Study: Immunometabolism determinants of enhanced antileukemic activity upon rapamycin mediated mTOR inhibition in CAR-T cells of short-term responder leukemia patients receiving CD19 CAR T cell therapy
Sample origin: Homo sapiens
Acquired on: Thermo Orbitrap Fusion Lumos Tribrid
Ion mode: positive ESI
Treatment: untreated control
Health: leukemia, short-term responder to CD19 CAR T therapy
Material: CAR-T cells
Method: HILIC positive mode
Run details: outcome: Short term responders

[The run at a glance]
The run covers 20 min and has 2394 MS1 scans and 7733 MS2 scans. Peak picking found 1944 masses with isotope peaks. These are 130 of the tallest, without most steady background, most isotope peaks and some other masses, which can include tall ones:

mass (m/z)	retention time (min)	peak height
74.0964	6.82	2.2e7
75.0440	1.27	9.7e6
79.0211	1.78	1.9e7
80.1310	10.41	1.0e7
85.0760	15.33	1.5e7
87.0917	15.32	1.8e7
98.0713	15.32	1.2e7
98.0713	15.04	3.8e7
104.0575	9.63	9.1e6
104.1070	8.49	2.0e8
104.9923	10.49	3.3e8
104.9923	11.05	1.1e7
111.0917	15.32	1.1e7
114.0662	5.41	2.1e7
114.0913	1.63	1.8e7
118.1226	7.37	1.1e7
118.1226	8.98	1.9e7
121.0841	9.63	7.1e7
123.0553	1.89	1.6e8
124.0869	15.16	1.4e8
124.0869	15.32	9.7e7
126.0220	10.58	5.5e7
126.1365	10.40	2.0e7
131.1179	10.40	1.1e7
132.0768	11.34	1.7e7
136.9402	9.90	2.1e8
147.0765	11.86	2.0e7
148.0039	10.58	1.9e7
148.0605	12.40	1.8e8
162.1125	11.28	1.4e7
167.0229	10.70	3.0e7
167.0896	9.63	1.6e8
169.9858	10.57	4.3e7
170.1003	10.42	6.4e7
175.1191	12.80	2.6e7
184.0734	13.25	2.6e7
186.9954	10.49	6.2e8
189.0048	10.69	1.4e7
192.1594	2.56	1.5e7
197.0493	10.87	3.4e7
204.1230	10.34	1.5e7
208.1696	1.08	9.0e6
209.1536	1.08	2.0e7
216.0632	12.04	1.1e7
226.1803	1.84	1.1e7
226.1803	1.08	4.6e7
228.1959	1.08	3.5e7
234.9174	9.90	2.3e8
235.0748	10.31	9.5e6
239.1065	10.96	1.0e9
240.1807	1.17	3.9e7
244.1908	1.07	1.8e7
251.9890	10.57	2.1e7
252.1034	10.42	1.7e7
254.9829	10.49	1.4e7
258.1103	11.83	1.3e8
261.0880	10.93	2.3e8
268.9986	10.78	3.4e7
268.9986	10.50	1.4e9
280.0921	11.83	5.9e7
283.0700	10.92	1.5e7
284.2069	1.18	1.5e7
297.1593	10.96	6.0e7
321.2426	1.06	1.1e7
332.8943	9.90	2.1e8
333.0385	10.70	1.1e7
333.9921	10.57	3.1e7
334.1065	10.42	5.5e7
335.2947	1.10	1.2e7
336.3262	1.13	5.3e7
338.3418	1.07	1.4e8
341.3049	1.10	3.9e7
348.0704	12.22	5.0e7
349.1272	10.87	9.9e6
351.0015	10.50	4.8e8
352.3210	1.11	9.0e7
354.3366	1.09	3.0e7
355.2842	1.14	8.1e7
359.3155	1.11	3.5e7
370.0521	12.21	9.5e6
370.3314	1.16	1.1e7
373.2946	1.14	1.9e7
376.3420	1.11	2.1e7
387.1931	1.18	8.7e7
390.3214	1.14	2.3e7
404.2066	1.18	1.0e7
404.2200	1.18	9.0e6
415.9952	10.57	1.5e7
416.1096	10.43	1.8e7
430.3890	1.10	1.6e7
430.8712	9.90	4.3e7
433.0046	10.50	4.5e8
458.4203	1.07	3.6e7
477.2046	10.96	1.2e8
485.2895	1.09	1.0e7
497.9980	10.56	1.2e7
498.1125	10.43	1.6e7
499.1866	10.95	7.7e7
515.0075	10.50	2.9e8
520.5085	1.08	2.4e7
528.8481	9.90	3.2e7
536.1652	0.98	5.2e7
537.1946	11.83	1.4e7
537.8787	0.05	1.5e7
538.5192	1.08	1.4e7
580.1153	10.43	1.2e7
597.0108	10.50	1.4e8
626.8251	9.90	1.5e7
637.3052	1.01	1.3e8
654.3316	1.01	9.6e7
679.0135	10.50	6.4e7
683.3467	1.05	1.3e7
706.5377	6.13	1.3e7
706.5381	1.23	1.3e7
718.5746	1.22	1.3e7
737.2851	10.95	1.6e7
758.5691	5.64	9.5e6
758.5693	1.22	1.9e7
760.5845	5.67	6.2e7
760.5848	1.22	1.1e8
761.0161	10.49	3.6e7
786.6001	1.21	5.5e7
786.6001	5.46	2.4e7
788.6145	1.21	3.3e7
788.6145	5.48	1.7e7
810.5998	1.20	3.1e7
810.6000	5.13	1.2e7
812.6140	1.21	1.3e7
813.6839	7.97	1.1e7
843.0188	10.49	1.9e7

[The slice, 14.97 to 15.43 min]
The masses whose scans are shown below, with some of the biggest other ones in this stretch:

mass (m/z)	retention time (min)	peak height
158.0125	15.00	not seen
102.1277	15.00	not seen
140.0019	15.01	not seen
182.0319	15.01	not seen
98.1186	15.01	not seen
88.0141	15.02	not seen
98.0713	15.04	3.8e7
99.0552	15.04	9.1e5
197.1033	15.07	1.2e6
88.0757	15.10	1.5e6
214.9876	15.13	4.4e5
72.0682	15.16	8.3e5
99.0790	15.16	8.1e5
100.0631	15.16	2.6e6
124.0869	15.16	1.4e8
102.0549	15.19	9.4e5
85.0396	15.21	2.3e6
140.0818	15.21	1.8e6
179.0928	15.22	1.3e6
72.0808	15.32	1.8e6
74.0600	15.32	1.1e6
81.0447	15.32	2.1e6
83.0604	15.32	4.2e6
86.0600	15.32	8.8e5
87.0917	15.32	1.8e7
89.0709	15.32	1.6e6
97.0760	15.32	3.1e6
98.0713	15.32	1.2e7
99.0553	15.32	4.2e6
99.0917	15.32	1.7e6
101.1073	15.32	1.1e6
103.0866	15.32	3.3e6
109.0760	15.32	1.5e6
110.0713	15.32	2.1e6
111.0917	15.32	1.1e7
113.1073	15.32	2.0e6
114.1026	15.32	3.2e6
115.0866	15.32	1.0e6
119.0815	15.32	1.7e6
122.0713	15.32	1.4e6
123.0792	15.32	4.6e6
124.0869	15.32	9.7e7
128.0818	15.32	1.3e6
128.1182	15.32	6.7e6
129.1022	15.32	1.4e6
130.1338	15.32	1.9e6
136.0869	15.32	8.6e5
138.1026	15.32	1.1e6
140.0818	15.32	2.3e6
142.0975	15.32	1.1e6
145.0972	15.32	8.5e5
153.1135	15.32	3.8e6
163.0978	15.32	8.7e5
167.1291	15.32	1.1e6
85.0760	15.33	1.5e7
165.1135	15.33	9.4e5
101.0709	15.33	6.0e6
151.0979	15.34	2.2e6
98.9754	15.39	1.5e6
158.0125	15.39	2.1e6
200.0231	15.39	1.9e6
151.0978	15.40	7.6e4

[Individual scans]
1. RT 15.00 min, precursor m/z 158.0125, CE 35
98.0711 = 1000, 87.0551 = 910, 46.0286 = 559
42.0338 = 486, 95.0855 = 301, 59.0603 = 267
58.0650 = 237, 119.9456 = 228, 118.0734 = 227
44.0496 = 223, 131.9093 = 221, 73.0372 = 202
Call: Likely inorganic or metal-containing ion. A better scan would help confirm this. Estimated probability 0.77.

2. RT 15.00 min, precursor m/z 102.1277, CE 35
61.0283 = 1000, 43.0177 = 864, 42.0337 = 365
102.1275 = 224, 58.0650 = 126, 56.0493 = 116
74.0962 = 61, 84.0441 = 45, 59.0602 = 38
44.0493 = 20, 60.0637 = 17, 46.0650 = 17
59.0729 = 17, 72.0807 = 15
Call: Ion formula C6H16N+; adduct and structure open. Much of the strong signal is not assigned to this ion.

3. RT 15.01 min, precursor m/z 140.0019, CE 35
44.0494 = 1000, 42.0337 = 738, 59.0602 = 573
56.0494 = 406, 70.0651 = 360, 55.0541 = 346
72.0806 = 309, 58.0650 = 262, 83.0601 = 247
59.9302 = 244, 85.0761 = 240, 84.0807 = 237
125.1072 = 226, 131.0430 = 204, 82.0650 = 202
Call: Likely inorganic or metal-containing ion. A better scan would help confirm this. Estimated probability 0.78.

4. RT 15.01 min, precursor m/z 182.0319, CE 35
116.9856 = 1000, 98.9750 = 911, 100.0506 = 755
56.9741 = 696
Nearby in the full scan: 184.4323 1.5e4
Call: Likely inorganic or metal-containing ion. Estimated probability 0.65.

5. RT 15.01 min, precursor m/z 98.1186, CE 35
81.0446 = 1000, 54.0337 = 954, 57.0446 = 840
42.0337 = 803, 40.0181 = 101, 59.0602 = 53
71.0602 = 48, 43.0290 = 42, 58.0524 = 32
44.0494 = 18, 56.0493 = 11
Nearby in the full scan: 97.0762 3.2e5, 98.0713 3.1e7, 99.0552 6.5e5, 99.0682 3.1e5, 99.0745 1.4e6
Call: Formula: undetermined. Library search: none.

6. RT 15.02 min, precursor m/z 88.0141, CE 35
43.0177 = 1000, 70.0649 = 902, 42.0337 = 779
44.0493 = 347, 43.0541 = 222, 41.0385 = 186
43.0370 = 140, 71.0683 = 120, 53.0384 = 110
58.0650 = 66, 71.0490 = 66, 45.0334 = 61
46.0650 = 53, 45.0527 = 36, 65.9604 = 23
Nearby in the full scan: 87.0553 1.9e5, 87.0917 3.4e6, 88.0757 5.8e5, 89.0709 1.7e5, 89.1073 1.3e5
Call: Small ions: 43.0177 C2H3O+. Formula: undetermined. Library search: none.

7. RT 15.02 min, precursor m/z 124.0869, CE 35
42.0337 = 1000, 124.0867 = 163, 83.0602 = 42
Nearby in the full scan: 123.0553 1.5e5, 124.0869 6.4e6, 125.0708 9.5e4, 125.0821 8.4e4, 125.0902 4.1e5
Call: Likely formula C6H9N3 ([M+H]+, ion C6H10N3+). Estimated probability 0.77.

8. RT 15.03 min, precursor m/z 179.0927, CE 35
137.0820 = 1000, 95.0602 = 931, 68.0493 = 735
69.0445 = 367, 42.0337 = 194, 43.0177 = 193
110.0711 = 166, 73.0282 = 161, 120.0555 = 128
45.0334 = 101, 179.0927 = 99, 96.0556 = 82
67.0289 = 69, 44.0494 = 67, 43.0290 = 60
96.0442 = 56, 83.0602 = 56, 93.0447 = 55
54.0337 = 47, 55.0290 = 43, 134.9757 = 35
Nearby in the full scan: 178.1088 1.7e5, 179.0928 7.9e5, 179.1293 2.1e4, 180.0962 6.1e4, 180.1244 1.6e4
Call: Losses from the precursor: C2H2O to 137.0820. Likely formula C8H10N4O ([M+H]+, ion C8H11N4O+). Estimated probability 0.85.

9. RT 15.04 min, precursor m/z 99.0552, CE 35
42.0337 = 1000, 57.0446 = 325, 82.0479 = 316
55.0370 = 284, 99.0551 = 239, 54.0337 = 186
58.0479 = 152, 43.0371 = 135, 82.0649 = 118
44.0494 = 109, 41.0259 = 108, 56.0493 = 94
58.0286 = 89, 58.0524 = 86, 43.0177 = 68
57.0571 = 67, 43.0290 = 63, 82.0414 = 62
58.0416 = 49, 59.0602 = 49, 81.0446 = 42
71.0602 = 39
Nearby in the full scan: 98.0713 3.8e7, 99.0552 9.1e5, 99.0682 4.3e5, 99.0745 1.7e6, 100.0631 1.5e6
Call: Losses from the precursor: C2H2O to 57.0446. Likely formula C4H6N2O ([M+H]+, ion C4H7N2O+). Estimated probability 0.82. The spectrum may be mixed.

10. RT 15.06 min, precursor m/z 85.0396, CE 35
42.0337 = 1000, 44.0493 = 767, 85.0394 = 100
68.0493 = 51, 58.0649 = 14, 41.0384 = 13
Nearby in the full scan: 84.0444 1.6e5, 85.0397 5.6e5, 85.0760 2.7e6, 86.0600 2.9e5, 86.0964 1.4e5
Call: Losses from the precursor: HNCO to 42.0337. Likely formula C3H4N2O ([M+H]+, ion C3H5N2O+). Estimated probability 0.86. The spectrum may be mixed.
Candidates for C3H4N2O [M+H]+, with the chance of each:
10% 2-methyl-1,3,4-oxadiazole, Cc1nnco1
90% other

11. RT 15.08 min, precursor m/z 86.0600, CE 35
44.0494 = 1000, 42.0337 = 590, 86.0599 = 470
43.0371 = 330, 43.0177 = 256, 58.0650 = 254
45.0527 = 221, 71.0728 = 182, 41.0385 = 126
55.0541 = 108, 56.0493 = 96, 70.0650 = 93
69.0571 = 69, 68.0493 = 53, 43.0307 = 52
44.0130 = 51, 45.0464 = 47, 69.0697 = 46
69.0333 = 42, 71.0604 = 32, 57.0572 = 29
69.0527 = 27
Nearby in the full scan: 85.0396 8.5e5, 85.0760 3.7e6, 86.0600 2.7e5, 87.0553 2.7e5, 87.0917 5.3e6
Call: Losses from the precursor: C2H2O to 44.0494. Likely formula C4H7NO ([M+H]+, ion C4H8NO+). Estimated probability 0.82. The spectrum may be mixed.

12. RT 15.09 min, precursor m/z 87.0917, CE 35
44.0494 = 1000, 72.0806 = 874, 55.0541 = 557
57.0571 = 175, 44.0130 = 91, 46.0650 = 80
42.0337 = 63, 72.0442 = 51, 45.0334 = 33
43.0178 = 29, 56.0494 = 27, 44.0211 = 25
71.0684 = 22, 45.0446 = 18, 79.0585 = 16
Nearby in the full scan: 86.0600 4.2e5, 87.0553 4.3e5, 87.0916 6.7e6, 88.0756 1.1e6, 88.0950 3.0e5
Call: Ion formula C4H11N2+; adduct and structure open.

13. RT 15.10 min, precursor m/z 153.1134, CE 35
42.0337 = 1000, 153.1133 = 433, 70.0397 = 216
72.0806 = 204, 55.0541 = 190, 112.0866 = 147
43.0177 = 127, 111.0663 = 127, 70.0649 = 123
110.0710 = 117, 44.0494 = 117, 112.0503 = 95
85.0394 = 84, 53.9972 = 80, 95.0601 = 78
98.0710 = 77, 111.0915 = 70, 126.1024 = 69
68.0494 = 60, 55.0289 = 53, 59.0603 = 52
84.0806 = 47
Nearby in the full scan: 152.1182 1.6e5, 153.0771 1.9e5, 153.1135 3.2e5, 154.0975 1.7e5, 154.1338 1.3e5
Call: Losses from the precursor: C3H6 to 111.0663. Likely formula C7H12N4 ([M+H]+, ion C7H13N4+). Estimated probability 0.74.

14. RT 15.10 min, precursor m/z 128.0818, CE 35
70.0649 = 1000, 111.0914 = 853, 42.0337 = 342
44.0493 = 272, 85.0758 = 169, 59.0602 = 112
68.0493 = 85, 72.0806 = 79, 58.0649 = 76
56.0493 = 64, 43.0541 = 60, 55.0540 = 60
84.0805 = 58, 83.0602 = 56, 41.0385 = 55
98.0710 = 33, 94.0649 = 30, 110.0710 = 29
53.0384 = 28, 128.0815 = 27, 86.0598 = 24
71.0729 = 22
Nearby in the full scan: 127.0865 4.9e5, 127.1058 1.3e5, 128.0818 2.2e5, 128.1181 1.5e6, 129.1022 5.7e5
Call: Tentative composition C5H10N3O+. Estimated probability 0.80. The spectrum may be mixed.

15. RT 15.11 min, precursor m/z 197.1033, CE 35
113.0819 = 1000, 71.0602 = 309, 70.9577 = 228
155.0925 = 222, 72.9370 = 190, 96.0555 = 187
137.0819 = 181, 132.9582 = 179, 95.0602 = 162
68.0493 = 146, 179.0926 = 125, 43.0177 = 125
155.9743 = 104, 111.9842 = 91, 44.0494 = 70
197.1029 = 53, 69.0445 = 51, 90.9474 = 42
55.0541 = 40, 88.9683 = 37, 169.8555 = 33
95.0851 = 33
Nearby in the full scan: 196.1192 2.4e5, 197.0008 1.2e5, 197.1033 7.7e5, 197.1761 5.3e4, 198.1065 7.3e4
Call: Losses from the precursor: H2O to 179.0926, C2H2O to 155.0925, C2H4O2 to 137.0819. Ion formula C8H13N4O2+; adduct and structure open. A better scan would help confirm this. Estimated probability 0.98.

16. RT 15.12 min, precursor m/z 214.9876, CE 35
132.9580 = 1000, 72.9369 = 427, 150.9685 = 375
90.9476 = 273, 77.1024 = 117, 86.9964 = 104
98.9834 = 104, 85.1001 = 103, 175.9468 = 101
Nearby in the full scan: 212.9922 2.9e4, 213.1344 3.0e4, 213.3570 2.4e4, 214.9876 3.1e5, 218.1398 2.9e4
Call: Likely inorganic or metal-containing ion. Estimated probability 0.65.

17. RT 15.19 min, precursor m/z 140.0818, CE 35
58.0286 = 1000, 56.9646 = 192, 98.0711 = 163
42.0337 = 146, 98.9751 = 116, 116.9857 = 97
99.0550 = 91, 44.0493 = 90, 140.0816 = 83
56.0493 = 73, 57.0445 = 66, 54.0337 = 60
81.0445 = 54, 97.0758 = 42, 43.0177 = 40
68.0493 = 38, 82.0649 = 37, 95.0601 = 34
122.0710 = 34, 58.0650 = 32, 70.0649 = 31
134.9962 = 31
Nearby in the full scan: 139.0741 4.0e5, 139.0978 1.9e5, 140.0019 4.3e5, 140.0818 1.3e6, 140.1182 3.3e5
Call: Ion formula C6H10N3O+; adduct and structure open. Estimated probability 0.98.

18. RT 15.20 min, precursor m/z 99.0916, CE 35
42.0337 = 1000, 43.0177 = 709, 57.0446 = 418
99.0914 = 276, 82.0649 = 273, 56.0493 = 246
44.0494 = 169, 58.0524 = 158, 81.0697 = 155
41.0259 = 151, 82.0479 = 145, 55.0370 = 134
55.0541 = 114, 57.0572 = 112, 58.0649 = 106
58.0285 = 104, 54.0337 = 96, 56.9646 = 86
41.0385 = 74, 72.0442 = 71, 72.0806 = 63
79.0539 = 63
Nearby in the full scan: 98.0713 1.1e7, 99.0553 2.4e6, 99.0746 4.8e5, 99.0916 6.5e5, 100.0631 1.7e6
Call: Ion formula C5H11N2+; adduct and structure open. Estimated probability 0.95.

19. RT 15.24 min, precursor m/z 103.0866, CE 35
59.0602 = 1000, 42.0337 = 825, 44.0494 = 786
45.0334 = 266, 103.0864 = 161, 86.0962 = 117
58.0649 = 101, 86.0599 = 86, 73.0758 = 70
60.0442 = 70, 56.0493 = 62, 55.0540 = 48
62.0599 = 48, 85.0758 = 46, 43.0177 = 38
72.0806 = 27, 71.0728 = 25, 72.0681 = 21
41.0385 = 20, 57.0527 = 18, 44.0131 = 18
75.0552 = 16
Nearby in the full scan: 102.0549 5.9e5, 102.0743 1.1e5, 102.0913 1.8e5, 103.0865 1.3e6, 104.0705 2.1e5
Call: Elutes with scan 11, and the two masses fit one molecule, C4H7NO, as [M+H]+ there and [M+NH4]+ here. So this ion is probably C4H11N2O+.
Candidates for C4H10N2O [M+H]+, with the chance of each:
21% N'-(2-hydroxyethyl)ethanimidamide, CC(N)=NCCO
4% 2-(2-aminoethylideneamino)ethanol, NCC=NCCO
75% other

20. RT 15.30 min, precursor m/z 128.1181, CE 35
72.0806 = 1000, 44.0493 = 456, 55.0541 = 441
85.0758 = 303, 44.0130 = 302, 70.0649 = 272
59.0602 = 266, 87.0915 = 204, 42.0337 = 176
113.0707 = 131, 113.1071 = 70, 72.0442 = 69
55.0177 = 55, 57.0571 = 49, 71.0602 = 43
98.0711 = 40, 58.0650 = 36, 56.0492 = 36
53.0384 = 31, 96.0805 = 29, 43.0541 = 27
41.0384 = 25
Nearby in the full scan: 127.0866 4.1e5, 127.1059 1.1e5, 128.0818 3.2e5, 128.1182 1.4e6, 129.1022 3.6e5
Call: Ion formula C6H14N3+; adduct and structure open. Estimated probability 0.95.
Candidates for C6H13N3 [M+H]+, with the chance of each:
16% 5-methyl-3-propan-2-yl-2,3-dihydro-1H-1,2,4-triazole, CC1=NC(C(C)C)NN1
9% CC1=NC(C)C(C)NN1 (in silico)
75% other

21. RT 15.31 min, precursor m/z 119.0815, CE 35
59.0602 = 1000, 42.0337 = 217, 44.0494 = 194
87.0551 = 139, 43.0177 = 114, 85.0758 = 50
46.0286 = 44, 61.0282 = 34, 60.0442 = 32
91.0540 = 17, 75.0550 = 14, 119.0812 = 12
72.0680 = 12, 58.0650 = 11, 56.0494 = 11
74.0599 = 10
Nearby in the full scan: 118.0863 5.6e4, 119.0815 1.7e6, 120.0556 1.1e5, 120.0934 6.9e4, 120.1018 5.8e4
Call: Ion formula C4H11N2O2+; adduct and structure open. Estimated probability 1.00.

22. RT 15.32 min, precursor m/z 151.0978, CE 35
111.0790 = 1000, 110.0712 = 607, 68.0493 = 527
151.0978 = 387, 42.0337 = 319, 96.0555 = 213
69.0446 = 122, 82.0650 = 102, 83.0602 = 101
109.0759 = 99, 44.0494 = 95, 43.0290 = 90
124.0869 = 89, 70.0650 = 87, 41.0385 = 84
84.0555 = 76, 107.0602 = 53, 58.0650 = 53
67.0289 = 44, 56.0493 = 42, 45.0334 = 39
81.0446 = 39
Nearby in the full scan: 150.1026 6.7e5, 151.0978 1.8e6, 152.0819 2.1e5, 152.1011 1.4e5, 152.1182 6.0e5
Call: Ion formula C7H11N4+; adduct and structure open. Estimated probability 0.99.

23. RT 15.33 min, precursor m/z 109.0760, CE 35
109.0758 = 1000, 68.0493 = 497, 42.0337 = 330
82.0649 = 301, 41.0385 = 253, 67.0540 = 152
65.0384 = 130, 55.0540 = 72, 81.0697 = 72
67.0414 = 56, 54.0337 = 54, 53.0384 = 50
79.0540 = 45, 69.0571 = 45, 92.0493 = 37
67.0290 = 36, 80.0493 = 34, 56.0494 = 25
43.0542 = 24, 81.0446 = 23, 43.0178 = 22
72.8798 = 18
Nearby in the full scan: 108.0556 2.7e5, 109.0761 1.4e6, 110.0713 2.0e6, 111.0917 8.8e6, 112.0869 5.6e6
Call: Ion formula C6H9N2+; adduct and structure open. Estimated probability 1.00.

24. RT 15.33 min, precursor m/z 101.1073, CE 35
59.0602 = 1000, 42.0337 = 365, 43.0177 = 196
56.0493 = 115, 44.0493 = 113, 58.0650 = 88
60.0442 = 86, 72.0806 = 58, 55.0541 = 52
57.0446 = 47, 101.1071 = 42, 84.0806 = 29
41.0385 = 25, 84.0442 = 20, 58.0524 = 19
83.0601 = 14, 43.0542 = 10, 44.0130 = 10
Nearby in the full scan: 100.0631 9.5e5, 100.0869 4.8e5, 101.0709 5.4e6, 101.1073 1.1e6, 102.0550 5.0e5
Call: Likely formula C5H12N2 ([M+H]+, ion C5H13N2+). Estimated probability 0.99.

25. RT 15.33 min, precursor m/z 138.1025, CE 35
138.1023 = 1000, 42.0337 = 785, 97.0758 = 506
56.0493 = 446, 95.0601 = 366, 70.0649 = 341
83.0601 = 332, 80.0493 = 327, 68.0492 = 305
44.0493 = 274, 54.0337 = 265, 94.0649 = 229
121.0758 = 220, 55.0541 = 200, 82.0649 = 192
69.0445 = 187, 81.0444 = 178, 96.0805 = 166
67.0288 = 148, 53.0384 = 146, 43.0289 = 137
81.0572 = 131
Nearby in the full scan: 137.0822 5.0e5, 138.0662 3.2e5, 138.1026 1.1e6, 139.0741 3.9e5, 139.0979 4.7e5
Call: Ion formula C7H12N3+; adduct and structure open. Estimated probability 0.99.

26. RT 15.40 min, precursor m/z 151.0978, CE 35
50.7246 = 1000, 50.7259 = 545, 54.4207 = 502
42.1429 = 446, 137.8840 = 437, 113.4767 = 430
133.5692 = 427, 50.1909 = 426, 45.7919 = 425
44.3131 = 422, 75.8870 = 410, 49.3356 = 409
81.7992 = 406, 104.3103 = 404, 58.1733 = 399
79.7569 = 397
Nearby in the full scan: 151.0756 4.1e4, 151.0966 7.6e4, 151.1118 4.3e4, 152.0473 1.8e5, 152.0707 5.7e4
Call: Tentative composition C7H11N4+. Another ion of the same compound would help confirm this. Much of the strong signal is not assigned to this ion. The spectrum may be mixed.

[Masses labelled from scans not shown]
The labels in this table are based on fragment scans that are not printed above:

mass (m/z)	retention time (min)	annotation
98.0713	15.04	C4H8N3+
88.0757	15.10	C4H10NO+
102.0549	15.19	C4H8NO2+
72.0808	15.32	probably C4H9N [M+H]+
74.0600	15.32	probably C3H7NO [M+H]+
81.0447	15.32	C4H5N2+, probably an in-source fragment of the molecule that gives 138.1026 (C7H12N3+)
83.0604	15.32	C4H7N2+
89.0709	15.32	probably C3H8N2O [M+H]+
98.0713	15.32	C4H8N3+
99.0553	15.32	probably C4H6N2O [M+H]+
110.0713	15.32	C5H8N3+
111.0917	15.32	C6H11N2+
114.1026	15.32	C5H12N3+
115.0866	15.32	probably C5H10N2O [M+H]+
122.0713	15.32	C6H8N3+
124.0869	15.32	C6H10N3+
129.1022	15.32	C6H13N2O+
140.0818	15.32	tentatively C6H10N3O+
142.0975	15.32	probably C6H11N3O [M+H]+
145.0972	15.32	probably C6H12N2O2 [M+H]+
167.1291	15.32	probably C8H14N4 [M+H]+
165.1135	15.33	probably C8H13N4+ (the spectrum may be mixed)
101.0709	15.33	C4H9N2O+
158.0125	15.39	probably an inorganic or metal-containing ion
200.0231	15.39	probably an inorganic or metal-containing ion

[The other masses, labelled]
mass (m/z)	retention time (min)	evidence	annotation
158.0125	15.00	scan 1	probably an inorganic or metal-containing ion (not in the survey scan, so doubtful)
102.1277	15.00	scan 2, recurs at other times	probably C6H16N+ (the spectrum may be mixed) (not in the survey scan, so doubtful) (perhaps background, or a peak's tail)
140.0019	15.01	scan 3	probably an inorganic or metal-containing ion (not in the survey scan, so doubtful)
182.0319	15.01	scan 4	probably an inorganic or metal-containing ion (not in the survey scan, so doubtful)
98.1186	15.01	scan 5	no label
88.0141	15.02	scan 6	no label
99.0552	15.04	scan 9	probably C4H6N2O [M+H]+ (the spectrum may be mixed)
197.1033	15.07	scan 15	probably C8H13N4O2+
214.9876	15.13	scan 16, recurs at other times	probably an inorganic or metal-containing ion (perhaps background, or a peak's tail)
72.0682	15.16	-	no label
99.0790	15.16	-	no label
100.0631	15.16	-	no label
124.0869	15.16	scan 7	probably C6H9N3 [M+H]+
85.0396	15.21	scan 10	probably C3H4N2O [M+H]+ (the spectrum may be mixed)
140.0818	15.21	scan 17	C6H10N3O+
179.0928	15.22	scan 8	probably C8H10N4O [M+H]+
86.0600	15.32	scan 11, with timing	probably [M+H-NH3]+ of the molecule that gives 103.0866 (C4H10N2O)
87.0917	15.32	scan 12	probably C4H11N2+
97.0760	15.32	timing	probably [M+H-H2O]+ of the molecule that gives 115.0866 (C5H10N2O)
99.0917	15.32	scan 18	C5H11N2+
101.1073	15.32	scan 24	probably C5H12N2 [M+H]+
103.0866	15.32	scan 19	probably C4H10N2O [M+H]+
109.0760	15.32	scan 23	C6H9N2+
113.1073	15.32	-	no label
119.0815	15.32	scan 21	C4H11N2O2+
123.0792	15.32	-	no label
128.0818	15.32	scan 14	tentatively C5H10N3O+ (the spectrum may be mixed)
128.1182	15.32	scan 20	C6H14N3+
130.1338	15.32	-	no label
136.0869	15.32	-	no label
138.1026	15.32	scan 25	C7H12N3+
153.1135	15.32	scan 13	probably C7H12N4 [M+H]+
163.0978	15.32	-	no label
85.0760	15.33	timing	probably [M+H-H2O]+ of the molecule that gives 103.0866 (C4H10N2O)
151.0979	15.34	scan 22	C7H11N4+
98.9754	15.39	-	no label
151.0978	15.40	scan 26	tentatively C7H11N4+ (the spectrum may be mixed)

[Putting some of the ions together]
- At 15.32 min, 3 masses probably come from one molecule, C4H10N2O: 103.0866 [M+H]+, 85.0760 [M+H-H2O]+ and 86.0600 [M+H-NH3]+.
- At 15.32 min, 2 masses probably come from one molecule, C5H10N2O: 115.0866 [M+H]+ and 97.0760 [M+H-H2O]+.